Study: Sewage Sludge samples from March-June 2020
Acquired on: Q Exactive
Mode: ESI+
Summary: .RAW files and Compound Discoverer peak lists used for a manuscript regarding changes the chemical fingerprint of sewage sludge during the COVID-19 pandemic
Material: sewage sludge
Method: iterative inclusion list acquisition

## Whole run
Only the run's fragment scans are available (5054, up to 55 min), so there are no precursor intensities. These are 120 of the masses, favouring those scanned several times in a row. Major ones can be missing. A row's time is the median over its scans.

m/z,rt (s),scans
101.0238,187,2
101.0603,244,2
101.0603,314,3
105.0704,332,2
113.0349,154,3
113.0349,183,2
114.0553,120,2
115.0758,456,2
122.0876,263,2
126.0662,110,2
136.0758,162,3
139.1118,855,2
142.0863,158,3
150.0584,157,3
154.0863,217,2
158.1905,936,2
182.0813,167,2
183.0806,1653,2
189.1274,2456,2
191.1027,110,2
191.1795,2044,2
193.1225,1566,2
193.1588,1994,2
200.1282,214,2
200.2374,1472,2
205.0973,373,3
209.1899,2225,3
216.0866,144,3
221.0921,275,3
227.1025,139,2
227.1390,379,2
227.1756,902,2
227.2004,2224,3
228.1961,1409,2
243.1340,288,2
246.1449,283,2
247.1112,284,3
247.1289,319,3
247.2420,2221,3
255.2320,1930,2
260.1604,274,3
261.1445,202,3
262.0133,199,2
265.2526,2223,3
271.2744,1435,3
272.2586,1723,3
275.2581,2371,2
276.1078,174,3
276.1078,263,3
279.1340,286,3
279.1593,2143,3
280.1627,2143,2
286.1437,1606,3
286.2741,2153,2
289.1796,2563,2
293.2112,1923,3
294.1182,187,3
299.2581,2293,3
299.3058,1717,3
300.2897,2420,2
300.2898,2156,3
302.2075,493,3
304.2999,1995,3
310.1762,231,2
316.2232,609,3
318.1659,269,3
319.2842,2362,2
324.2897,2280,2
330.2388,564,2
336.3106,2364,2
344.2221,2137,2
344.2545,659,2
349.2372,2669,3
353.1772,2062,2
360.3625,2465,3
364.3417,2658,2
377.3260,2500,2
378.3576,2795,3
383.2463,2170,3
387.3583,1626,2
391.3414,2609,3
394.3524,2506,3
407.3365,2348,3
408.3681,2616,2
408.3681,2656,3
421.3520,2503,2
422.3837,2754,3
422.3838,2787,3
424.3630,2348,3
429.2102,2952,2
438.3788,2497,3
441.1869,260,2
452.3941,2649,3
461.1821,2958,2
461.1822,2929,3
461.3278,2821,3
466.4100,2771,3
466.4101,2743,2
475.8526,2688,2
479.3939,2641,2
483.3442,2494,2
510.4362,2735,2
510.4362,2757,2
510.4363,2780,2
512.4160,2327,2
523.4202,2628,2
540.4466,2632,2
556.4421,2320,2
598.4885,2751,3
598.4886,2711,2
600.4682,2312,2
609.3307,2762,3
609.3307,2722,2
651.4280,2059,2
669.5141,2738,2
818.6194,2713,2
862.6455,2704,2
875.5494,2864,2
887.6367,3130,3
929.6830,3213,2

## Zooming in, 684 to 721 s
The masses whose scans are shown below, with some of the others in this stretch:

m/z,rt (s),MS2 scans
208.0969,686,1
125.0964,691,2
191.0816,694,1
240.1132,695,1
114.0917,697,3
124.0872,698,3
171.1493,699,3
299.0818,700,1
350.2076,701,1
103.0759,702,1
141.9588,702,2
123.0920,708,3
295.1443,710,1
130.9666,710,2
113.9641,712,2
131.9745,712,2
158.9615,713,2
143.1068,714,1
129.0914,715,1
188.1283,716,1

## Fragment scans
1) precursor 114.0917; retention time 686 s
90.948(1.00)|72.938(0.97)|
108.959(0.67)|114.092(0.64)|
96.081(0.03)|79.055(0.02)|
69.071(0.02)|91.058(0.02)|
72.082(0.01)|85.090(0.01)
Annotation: Ion formula probably C6H12NO+. Some main peaks are unassigned, so the spectrum may be mixed.

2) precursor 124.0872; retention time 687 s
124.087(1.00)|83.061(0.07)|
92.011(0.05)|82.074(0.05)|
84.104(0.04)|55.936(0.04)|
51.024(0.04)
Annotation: Ion formula probably C6H10N3+. A better scan would help confirm this.

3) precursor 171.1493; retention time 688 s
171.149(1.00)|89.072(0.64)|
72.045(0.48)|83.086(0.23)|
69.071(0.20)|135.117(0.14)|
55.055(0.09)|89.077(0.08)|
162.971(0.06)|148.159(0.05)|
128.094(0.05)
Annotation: Peaks explained: 89.072 C3H9N2O+, 83.086 C6H11+, 72.045 C3H6NO+, 69.071 C5H9+. [M+H]+ of C9H18N2O; best candidate, uncertain: 3-Cyclohexyl-1,1-dimethylurea, CN(C)C(=O)NC1CCCCC1.
Chance of each structure for C9H18N2O [M+H]+:
- 3-Cyclohexyl-1,1-dimethylurea, CN(C)C(=O)NC1CCCCC1, p=60%
- not listed, p=40%

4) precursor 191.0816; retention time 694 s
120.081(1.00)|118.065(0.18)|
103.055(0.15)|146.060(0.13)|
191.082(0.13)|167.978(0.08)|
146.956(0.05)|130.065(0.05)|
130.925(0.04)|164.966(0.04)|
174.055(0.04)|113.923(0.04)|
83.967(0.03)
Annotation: Fragments: 146.060 C9H8NO+, 130.065 C9H8N+, 120.081 C8H10N+, 118.065 C8H8N+, 103.055 C8H7+. Ion C10H11N2O2+, likely [M+H]+ of C10H10N2O2; structure open.
Chance of each structure for C10H10N2O2 [M+H]+:
- 5-benzylhydantoin, O=C1NC(=O)C(Cc2ccccc2)N1, p=36%
- not listed, p=64%

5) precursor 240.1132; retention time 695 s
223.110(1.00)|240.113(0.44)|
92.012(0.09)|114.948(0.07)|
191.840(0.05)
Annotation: Ion formula probably C14H14N3O+.

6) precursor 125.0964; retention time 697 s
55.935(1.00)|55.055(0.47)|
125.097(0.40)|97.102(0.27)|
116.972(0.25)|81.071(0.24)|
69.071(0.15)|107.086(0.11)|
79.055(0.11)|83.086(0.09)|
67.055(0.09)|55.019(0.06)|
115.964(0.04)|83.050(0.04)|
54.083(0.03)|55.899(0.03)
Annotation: Fragments: 97.102 C7H13+, 81.071 C6H9+, 69.071 C5H9+, 55.055 C4H7+. Ion formula C8H13O+; adduct and structure open.

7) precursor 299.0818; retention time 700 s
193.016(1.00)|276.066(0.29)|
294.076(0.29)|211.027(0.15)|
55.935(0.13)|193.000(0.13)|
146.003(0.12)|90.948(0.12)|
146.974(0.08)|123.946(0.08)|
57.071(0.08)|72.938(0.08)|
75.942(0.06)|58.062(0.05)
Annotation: Likely iron adduct ion: FeC12H21NO4+.

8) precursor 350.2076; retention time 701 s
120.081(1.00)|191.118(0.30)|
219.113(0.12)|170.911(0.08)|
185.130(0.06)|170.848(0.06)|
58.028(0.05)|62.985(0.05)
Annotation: Assigned ions: 219.113 C12H15N2O2+, 185.130 C9H17N2O2+, 120.081 C8H10N+. Ion C18H28N3O4+, likely [M+H]+ of C18H27N3O4; structure open.
Chance of each structure for C18H27N3O4 [M+H]+:
- Ala-Phe-Leu, CC(C)CC(NC(=O)C(Cc1ccccc1)NC(=O)C(C)N)C(=O)O, p=16%
- Ala-Phe-Ile, CCC(C)C(NC(=O)C(Cc1ccccc1)NC(=O)C(C)N)C(=O)O, p=12%
- not listed, p=72%

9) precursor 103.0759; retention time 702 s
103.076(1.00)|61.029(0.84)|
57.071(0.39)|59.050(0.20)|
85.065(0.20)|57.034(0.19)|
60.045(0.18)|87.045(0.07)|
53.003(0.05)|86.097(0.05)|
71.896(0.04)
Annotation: Ion C5H11O2+, likely [M+H]+ of C5H10O2; structure open.
Chance of each structure for C5H10O2 [M+H]+:
- 2,4-dimethyloxetan-2-ol, CC1CC(C)(O)O1, p=9%
- Isopropyl acetate, CC(=O)OC(C)C, p=3%
- not listed, p=88%

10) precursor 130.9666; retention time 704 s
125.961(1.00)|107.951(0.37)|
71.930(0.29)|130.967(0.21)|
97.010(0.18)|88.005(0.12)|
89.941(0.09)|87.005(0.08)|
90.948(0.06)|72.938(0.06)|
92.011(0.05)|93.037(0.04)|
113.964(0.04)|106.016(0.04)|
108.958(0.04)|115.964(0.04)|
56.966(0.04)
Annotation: Reads as inorganic or metal-containing ion.

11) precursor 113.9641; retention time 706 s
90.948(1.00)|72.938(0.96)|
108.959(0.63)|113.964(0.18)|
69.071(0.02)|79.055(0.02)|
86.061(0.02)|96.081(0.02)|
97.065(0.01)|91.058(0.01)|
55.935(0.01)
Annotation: Likely iron adduct ion: FeC2H4NO+.

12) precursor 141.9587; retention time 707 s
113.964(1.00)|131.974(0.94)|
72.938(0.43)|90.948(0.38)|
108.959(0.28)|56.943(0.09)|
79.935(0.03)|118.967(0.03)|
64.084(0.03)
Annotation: Reads as inorganic or metal-containing ion.

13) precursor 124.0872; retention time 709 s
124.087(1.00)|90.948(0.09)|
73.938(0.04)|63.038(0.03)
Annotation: Ion formula probably C6H10N3+. A better scan would help confirm this.

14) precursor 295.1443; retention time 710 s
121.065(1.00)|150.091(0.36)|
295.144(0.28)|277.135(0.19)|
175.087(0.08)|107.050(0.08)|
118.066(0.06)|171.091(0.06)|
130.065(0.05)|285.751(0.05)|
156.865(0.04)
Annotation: Fragment formulas: 150.091 C9H12NO+, 121.065 C8H9O+. Ion C18H19N2O2+, likely [M+H]+ of C18H18N2O2; structure open.
Chance of each structure for C18H18N2O2 [M+H]+:
- O=C(CNCCc1ccc(O)cc1)c1c[nH]c2ccccc12 (in silico), p=22%
- not listed, p=78%

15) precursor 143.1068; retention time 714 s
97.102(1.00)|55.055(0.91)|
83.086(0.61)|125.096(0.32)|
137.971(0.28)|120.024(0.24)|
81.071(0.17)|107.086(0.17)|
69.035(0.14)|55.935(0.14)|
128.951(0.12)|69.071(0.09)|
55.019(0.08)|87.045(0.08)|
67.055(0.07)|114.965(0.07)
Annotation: Fragments: 97.102 C7H13+, 83.086 C6H11+, 55.055 C4H7+. [M+H]+ of C8H14O2; best candidate, uncertain: gamma-Octanolactone, CCCCC1CCC(=O)O1.
Chance of each structure for C8H14O2 [M+H]+:
- gamma-Octanolactone, CCCCC1CCC(=O)O1, p=51%
- CCCC1CCCC(=O)O1, p=17%
- not listed, p=32%

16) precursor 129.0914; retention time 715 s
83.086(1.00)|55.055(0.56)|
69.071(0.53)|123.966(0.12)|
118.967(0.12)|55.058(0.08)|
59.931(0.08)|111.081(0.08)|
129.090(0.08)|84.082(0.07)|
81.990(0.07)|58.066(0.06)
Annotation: Losses from the precursor: CH2O2 to 83.086, C2H4O2 to 69.071. By mass alone: 111.081 C7H11O+, 84.082 C5H10N+, 83.086 C6H11+.

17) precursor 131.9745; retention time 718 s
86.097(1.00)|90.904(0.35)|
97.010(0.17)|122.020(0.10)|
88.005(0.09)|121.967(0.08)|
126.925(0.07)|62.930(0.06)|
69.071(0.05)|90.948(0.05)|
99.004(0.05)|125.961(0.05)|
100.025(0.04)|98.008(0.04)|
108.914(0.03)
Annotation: Reads as inorganic or metal-containing ion. A better scan would help confirm this.

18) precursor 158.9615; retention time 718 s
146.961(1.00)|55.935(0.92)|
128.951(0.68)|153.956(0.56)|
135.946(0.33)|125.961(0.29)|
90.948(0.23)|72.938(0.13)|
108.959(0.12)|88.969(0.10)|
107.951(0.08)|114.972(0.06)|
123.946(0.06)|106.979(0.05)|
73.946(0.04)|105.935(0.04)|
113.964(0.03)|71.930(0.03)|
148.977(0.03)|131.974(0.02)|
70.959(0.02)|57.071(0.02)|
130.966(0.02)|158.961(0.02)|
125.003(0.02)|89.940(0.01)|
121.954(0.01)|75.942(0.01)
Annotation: Reads as salt cluster ion.

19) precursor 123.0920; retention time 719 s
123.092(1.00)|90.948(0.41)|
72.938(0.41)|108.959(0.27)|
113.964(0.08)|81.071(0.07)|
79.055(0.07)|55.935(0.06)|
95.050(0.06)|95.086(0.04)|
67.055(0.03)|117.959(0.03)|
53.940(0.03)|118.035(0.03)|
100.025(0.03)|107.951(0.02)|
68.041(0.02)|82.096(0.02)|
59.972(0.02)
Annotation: Ion formula probably C7H11N2+. This spectrum alone may not be enough to confirm it. Some main peaks are unassigned, so the spectrum may be mixed.

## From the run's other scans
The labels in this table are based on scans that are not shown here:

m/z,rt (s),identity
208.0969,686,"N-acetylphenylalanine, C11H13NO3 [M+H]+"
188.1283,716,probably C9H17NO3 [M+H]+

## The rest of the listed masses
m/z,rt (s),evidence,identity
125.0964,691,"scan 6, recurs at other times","C8H13O+ (perhaps background, or a peak's tail)"
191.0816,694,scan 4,probably C10H10N2O2 [M+H]+
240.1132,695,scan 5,tentatively C14H14N3O+
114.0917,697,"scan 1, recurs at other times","tentatively C6H12NO+ (the spectrum may be mixed) (perhaps background, or a peak's tail)"
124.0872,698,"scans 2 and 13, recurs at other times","tentatively C6H10N3+ (perhaps background, or a peak's tail)"
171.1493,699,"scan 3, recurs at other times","tentatively 3-Cyclohexyl-1,1-dimethylurea, C9H18N2O [M+H]+ (perhaps background, or a peak's tail)"
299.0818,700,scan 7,probably an iron adduct ion
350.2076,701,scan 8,probably C18H27N3O4 [M+H]+
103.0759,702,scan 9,probably C5H10O2 [M+H]+
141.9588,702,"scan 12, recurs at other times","probably an inorganic or metal-containing ion (perhaps background, or a peak's tail)"
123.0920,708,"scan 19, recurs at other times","tentatively C7H11N2+ (the spectrum may be mixed) (perhaps background, or a peak's tail)"
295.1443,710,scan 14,probably C18H18N2O2 [M+H]+
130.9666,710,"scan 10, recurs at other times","probably an inorganic or metal-containing ion (perhaps background, or a peak's tail)"
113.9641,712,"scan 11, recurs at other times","probably an iron adduct ion (perhaps background, or a peak's tail)"
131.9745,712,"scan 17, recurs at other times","probably an inorganic or metal-containing ion (perhaps background, or a peak's tail)"
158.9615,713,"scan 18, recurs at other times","probably a salt cluster ion (perhaps background, or a peak's tail)"
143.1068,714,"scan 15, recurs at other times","tentatively gamma-Octanolactone, C8H14O2 [M+H]+ (perhaps background, or a peak's tail)"
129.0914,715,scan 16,unknown